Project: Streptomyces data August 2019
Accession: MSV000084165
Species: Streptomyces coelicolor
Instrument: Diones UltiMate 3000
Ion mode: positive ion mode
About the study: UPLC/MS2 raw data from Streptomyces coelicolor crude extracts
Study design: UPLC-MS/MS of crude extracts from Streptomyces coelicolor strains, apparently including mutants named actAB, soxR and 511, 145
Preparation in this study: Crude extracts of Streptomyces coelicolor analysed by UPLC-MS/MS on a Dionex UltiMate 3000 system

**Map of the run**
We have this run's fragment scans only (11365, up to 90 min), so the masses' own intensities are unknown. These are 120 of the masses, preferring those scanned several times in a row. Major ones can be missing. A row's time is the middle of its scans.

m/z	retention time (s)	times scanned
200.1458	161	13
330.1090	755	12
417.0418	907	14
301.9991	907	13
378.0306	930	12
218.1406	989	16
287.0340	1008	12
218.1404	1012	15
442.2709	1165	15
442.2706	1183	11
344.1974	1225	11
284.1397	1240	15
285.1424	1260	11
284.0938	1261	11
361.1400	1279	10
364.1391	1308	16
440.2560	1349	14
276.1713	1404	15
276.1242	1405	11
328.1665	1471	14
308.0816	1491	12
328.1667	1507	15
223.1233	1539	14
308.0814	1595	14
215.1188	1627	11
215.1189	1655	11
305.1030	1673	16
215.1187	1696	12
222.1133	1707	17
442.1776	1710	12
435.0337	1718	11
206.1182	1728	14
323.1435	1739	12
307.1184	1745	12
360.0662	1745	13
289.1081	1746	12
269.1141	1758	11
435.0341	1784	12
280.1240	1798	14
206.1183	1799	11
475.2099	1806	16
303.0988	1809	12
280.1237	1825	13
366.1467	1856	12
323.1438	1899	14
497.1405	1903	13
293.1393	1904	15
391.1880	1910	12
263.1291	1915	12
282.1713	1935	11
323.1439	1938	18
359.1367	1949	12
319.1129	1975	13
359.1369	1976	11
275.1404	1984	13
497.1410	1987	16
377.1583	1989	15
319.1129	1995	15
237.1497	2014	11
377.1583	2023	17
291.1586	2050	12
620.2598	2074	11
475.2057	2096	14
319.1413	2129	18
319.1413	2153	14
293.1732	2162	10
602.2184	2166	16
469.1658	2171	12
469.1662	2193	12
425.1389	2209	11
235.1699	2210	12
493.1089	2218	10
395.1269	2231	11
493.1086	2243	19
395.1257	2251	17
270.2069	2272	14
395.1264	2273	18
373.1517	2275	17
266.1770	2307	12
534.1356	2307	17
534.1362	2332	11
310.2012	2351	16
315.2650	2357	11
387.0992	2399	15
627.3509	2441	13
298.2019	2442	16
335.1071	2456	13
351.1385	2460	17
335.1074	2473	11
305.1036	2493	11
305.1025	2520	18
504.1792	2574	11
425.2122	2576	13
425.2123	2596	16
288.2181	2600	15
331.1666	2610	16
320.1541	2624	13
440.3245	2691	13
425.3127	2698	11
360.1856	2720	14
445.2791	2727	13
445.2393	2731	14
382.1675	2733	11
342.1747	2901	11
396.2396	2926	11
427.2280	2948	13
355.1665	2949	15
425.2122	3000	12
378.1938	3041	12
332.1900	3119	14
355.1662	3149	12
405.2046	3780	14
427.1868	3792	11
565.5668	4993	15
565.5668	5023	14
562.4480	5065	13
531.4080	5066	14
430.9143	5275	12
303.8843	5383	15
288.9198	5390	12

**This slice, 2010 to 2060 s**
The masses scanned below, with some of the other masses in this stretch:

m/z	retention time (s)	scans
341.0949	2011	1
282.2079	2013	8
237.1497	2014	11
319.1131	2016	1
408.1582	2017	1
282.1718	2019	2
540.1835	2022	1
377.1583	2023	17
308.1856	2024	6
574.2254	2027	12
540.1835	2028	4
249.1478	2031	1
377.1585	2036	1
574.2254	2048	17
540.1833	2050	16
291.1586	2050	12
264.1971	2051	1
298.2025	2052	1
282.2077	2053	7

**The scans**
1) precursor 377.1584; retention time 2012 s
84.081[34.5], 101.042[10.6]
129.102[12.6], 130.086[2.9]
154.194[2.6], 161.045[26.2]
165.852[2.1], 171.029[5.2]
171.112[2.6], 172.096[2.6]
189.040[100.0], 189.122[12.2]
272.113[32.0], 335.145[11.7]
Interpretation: C16H29N2O4S2+; most likely C16H28N2O4S2 as [M+H]+. No structure assigned. Estimated probability 0.98.
Possible structures for C16H28N2O4S2 [M+H]+ (probability): CC(=O)NC(CCCCNC(=O)CCCCC1CCSS1)C(=O)O (in silico), p=22%; none of these, p=78%
Fragment ions: 84.081: C5H10N+; 101.042: C5H9S+; 129.102: C6H13N2O+; 161.045: C7H13S2+; 171.029: C8H11S2+; 189.040: C8H13OS2+; 189.122: C8H17N2O3+; 272.113: C13H22NOS2+; 335.145: C14H27N2O3S2+ (loss of C2H2O)

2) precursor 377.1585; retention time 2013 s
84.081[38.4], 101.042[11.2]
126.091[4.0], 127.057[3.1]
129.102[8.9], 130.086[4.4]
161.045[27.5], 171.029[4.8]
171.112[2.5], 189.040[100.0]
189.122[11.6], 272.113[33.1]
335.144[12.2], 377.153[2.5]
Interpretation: C16H29N2O4S2+; most likely C16H28N2O4S2 as [M+H]+. No structure assigned. Estimated probability 0.98.
Possible structures for C16H28N2O4S2 [M+H]+ (probability): CC(=O)NC(CCCCNC(=O)CCCCC1CCSS1)C(=O)O (in silico), p=22%; none of these, p=78%
Fragment ions: 84.081: C5H10N+; 101.042: C5H9S+; 126.091: C7H12NO+; 129.102: C6H13N2O+; 130.086: C6H12NO2+; 161.045: C7H13S2+; 171.029: C8H11S2+; 189.040: C8H13OS2+; 189.122: C8H17N2O3+; 272.113: C13H22NOS2+; 335.144: C14H27N2O3S2+ (loss of C2H2O); 377.153: C16H29N2O4S2+ (precursor)

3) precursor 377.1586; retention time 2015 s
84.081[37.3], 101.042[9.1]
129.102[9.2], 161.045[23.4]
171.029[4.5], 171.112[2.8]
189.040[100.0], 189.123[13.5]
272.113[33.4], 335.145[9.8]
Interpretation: C16H29N2O4S2+; most likely C16H28N2O4S2 as [M+H]+. No structure assigned. Estimated probability 0.98.
Possible structures for C16H28N2O4S2 [M+H]+ (probability): CC(=O)NC(CCCCNC(=O)CCCCC1CCSS1)C(=O)O (in silico), p=22%; none of these, p=78%
Fragment ions: 84.081: C5H10N+; 101.042: C5H9S+; 129.102: C6H13N2O+; 161.045: C7H13S2+; 171.029: C8H11S2+; 189.040: C8H13OS2+; 189.123: C8H17N2O3+; 272.113: C13H22NOS2+; 335.145: C14H27N2O3S2+ (loss of C2H2O)

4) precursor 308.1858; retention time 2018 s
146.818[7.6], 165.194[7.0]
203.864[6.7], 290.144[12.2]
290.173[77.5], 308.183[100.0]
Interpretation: Ion formula probably C17H26NO4+. Estimated probability 0.71.
Fragment ions: 290.173: C17H24NO3+ (loss of H2O); 308.183: C17H26NO4+ (precursor)

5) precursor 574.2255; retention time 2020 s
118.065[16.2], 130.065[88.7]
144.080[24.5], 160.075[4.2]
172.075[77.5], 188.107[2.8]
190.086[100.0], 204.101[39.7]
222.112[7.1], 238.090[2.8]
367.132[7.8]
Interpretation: By mass alone: 130.065 C9H8N+, 118.065 C8H8N+.

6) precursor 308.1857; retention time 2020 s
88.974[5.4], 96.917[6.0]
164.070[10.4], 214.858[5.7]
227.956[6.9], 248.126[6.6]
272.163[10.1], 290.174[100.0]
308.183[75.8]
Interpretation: C17H26NO4+; most likely C17H25NO4 as [M+H]+. No structure assigned. Estimated probability 0.86.
Fragment ions: 164.070: C9H10NO2+; 248.126: C14H18NO3+ (loss of C3H8O); 272.163: C17H22NO2+ (loss of 2 H2O); 290.174: C17H24NO3+ (loss of H2O); 308.183: C17H26NO4+ (precursor)

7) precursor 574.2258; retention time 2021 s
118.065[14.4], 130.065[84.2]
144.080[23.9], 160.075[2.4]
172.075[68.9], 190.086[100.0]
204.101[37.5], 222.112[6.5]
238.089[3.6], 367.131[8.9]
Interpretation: By mass alone: 130.065 C9H8N+, 118.065 C8H8N+.

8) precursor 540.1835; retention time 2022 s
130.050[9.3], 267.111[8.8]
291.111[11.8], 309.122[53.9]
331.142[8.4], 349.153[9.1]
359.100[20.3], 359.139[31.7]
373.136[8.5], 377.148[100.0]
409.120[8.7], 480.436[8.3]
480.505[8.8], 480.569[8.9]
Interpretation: C27H30N3O7S+; most likely C27H29N3O7S as [M+H]+. No structure assigned. A better scan would help confirm this. Estimated probability 0.83.
Fragment ions: 130.050: C5H8NO3+; 267.111: C16H15N2O2+; 291.111: C18H15N2O2+; 309.122: C18H17N2O3+; 331.142: C21H19N2O2+; 349.153: C21H21N2O3+; 377.148: C22H21N2O4+

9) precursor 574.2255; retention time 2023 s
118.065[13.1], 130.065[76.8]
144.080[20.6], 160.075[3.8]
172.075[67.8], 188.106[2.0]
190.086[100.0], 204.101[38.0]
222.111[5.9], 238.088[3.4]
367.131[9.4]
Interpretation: By mass alone: 130.065 C9H8N+, 118.065 C8H8N+. Ranked ion formulas (unconfirmed): C36H32NO6+, score 0.24.

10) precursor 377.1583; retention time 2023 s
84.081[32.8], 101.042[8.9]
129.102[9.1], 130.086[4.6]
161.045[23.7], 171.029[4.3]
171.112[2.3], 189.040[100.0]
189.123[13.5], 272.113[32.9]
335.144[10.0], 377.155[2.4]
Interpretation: C16H29N2O4S2+; most likely C16H28N2O4S2 as [M+H]+. No structure assigned. Estimated probability 0.98.
Possible structures for C16H28N2O4S2 [M+H]+ (probability): CC(=O)NC(CCCCNC(=O)CCCCC1CCSS1)C(=O)O (in silico), p=22%; none of these, p=78%
Fragment ions: 84.081: C5H10N+; 101.042: C5H9S+; 129.102: C6H13N2O+; 130.086: C6H12NO2+; 161.045: C7H13S2+; 171.029: C8H11S2+; 189.040: C8H13OS2+; 189.123: C8H17N2O3+; 272.113: C13H22NOS2+; 335.144: C14H27N2O3S2+ (loss of C2H2O); 377.155: C16H29N2O4S2+ (precursor)

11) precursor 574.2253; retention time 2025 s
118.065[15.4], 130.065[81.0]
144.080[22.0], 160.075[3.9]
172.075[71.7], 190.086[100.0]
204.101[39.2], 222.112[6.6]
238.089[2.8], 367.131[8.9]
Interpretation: By mass alone: 130.065 C9H8N+, 118.065 C8H8N+. Ranked ion formulas (unconfirmed): C36H32NO6+, score 0.27.

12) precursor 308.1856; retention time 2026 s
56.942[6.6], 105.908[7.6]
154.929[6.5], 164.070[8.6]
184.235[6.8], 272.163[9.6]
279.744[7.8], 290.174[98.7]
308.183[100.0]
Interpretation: Ion formula probably C17H26NO4+. Estimated probability 0.73.
Fragment ions: 164.070: C9H10NO2+; 272.163: C17H22NO2+ (loss of 2 H2O); 290.174: C17H24NO3+ (loss of H2O); 308.183: C17H26NO4+ (precursor)

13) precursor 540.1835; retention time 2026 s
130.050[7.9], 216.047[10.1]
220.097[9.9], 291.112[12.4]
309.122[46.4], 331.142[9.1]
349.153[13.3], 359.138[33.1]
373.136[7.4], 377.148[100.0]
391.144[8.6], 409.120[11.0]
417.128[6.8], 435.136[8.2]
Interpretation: C27H30N3O7S+; most likely C27H29N3O7S as [M+H]+. No structure assigned. A better scan would help confirm this. Estimated probability 0.87.
Fragment ions: 130.050: C5H8NO3+; 216.047: C12H10NOS+; 220.097: C12H14NO3+; 291.112: C18H15N2O2+; 309.122: C18H17N2O3+; 331.142: C21H19N2O2+; 349.153: C21H21N2O3+; 359.138: C22H19N2O3+; 377.148: C22H21N2O4+; 417.128: C24H21N2O3S+

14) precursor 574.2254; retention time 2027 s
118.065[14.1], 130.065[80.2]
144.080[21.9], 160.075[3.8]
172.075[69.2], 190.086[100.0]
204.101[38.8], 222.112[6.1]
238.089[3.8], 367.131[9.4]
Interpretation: By mass alone: 118.065 C8H8N+. Ranked ion formulas (unconfirmed): C36H32NO6+, score 0.25.

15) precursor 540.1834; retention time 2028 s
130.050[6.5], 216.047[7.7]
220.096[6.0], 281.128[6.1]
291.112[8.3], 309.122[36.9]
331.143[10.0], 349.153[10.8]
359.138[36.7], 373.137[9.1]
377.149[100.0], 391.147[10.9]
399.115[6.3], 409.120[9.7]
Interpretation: C27H30N3O7S+; most likely C27H29N3O7S as [M+H]+. No structure assigned. A better scan would help confirm this. Estimated probability 0.88.
Fragment ions: 130.050: C5H8NO3+; 216.047: C12H10NOS+; 220.096: C12H14NO3+; 281.128: C17H17N2O2+; 291.112: C18H15N2O2+; 309.122: C18H17N2O3+; 331.143: C21H19N2O2+; 349.153: C21H21N2O3+; 359.138: C22H19N2O3+; 377.149: C22H21N2O4+

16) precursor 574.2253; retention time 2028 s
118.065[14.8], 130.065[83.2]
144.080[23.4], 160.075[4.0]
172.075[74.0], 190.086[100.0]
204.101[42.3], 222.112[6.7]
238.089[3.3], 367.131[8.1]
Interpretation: By mass alone: 130.065 C9H8N+, 118.065 C8H8N+.

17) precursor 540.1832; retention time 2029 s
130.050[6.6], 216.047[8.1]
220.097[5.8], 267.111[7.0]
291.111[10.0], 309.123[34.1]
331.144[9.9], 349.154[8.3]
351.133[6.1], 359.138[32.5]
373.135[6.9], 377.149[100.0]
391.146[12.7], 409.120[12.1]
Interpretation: C27H30N3O7S+; most likely C27H29N3O7S as [M+H]+. No structure assigned. A better scan would help confirm this. Estimated probability 0.88.
Fragment ions: 130.050: C5H8NO3+; 216.047: C12H10NOS+; 220.097: C12H14NO3+; 267.111: C16H15N2O2+; 291.111: C18H15N2O2+; 309.123: C18H17N2O3+; 331.144: C21H19N2O2+; 349.154: C21H21N2O3+; 351.133: C20H19N2O4+; 359.138: C22H19N2O3+; 377.149: C22H21N2O4+

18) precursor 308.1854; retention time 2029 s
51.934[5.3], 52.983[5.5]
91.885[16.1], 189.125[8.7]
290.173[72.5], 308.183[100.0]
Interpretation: Ion formula probably C17H26NO4+. A better scan would help confirm this. Estimated probability 0.85.
Fragment ions: 290.173: C17H24NO3+ (loss of H2O); 308.183: C17H26NO4+ (precursor)

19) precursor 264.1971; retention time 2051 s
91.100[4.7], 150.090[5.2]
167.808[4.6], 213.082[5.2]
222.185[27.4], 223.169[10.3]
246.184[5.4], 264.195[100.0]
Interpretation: The ion is C16H26NO2+. Estimated probability 0.97.
Fragment ions: 150.090: C9H12NO+; 222.185: C14H24NO+ (loss of C2H2O); 223.169: C14H23O2+ (loss of C2H3N); 246.184: C16H24NO+ (loss of H2O); 264.195: C16H26NO2+ (precursor)

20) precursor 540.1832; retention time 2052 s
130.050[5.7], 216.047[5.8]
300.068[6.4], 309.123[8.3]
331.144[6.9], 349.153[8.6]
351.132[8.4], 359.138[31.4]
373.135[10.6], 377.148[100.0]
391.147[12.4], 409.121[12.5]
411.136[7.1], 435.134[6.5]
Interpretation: C27H30N3O7S+; most likely C27H29N3O7S as [M+H]+. No structure assigned. Estimated probability 0.95.
Fragment ions: 130.050: C5H8NO3+; 216.047: C12H10NOS+; 309.123: C18H17N2O3+; 331.144: C21H19N2O2+; 349.153: C21H21N2O3+; 351.132: C20H19N2O4+; 359.138: C22H19N2O3+; 377.148: C22H21N2O4+; 411.136: C22H23N2O4S+

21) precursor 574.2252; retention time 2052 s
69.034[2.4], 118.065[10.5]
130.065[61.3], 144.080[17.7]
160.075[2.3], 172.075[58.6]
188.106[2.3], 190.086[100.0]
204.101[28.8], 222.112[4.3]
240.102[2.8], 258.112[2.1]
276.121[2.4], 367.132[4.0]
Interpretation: By mass alone: 118.065 C8H8N+. Ranked ion formulas (unconfirmed): C36H32NO6+, score 0.12.

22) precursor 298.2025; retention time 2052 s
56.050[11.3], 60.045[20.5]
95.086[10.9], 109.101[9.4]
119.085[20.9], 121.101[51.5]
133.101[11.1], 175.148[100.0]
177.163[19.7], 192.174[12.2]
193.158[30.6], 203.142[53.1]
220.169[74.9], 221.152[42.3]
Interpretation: C16H28NO4+; most likely C16H27NO4 as [M+H]+. No structure assigned. Estimated probability 0.86.
Fragment ions: 56.050: C3H6N+; 60.045: C2H6NO+; 95.086: C7H11+; 109.101: C8H13+; 119.085: C9H11+; 121.101: C9H13+; 133.101: C10H13+; 175.148: C13H19+; 177.163: C13H21+; 192.174: C13H22N+; 193.158: C13H21O+; 203.142: C14H19O+; 220.169: C14H22NO+ (loss of C2H6O3); 221.152: C14H21O2+ (loss of C2H7NO2)

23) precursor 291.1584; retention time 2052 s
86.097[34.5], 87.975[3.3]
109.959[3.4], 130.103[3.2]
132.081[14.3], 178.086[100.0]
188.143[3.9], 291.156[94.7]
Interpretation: By mass alone: 132.081 C9H10N+, 86.097 C5H12N+.

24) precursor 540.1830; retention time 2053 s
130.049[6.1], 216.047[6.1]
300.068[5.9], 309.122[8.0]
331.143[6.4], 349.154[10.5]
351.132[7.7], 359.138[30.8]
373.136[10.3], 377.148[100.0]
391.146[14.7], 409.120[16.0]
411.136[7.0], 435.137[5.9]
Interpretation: C27H30N3O7S+; most likely C27H29N3O7S as [M+H]+. No structure assigned. Estimated probability 0.95.
Fragment ions: 130.049: C5H8NO3+; 216.047: C12H10NOS+; 309.122: C18H17N2O3+; 331.143: C21H19N2O2+; 349.154: C21H21N2O3+; 351.132: C20H19N2O4+; 359.138: C22H19N2O3+; 377.148: C22H21N2O4+; 411.136: C22H23N2O4S+

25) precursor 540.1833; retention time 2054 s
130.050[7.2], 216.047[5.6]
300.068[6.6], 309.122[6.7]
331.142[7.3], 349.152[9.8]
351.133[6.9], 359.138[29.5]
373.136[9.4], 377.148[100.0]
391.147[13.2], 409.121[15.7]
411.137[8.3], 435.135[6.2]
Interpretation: C27H30N3O7S+; most likely C27H29N3O7S as [M+H]+. No structure assigned. Estimated probability 0.95.
Fragment ions: 130.050: C5H8NO3+; 216.047: C12H10NOS+; 309.122: C18H17N2O3+; 331.142: C21H19N2O2+; 349.152: C21H21N2O3+; 351.133: C20H19N2O4+; 359.138: C22H19N2O3+; 377.148: C22H21N2O4+; 411.137: C22H23N2O4S+

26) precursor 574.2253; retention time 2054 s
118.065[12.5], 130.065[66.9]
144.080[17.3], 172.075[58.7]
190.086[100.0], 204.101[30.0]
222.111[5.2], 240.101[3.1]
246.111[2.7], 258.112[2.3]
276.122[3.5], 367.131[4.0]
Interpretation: By mass alone: 118.065 C8H8N+. Ranked ion formulas (unconfirmed): C36H32NO6+, score 0.12.

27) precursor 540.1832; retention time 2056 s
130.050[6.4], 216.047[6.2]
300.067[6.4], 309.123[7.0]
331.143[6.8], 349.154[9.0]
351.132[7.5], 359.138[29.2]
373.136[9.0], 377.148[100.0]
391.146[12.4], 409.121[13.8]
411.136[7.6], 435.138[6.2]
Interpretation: C27H30N3O7S+; most likely C27H29N3O7S as [M+H]+. No structure assigned. Estimated probability 0.95.
Fragment ions: 130.050: C5H8NO3+; 216.047: C12H10NOS+; 309.123: C18H17N2O3+; 331.143: C21H19N2O2+; 349.154: C21H21N2O3+; 351.132: C20H19N2O4+; 359.138: C22H19N2O3+; 377.148: C22H21N2O4+; 411.136: C22H23N2O4S+

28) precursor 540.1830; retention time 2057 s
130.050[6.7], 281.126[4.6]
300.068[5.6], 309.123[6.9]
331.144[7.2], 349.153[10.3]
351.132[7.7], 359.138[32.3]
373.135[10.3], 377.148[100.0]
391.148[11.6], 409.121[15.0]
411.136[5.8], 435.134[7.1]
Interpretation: C27H30N3O7S+; most likely C27H29N3O7S as [M+H]+. No structure assigned. Estimated probability 0.95.
Fragment ions: 130.050: C5H8NO3+; 281.126: C17H17N2O2+; 300.068: C16H14NO3S+; 309.123: C18H17N2O3+; 331.144: C21H19N2O2+; 349.153: C21H21N2O3+; 351.132: C20H19N2O4+; 359.138: C22H19N2O3+; 377.148: C22H21N2O4+; 411.136: C22H23N2O4S+

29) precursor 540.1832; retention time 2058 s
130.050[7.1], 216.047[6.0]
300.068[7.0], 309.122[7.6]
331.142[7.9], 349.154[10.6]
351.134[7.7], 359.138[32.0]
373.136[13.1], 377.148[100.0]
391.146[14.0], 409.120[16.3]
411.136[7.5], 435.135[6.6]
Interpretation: C27H30N3O7S+; most likely C27H29N3O7S as [M+H]+. No structure assigned. Estimated probability 0.95.
Fragment ions: 130.050: C5H8NO3+; 216.047: C12H10NOS+; 309.122: C18H17N2O3+; 331.142: C21H19N2O2+; 349.154: C21H21N2O3+; 359.138: C22H19N2O3+; 377.148: C22H21N2O4+; 411.136: C22H23N2O4S+

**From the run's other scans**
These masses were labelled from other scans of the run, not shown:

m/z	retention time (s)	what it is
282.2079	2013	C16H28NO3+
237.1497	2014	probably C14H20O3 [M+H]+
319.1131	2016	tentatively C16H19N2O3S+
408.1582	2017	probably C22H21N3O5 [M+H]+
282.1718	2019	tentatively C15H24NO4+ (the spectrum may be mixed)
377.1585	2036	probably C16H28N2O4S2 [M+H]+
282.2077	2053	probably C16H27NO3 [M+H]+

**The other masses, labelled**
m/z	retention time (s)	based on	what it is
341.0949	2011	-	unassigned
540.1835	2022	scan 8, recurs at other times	probably C27H29N3O7S [M+H]+ (perhaps background, or a peak's tail)
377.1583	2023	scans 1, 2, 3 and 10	probably C16H28N2O4S2 [M+H]+
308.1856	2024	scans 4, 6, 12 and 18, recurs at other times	probably C17H25NO4 [M+H]+ (perhaps background, or a peak's tail)
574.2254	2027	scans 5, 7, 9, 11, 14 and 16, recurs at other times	unassigned (perhaps background, or a peak's tail)
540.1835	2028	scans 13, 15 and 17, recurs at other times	probably C27H29N3O7S [M+H]+ (perhaps background, or a peak's tail)
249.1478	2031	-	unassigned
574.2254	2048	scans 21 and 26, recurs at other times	unassigned (perhaps background, or a peak's tail)
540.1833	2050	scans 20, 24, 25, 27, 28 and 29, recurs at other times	probably C27H29N3O7S [M+H]+ (perhaps background, or a peak's tail)
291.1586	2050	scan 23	unassigned
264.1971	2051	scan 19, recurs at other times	C16H26NO2+ (perhaps background, or a peak's tail)
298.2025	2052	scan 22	probably C16H27NO4 [M+H]+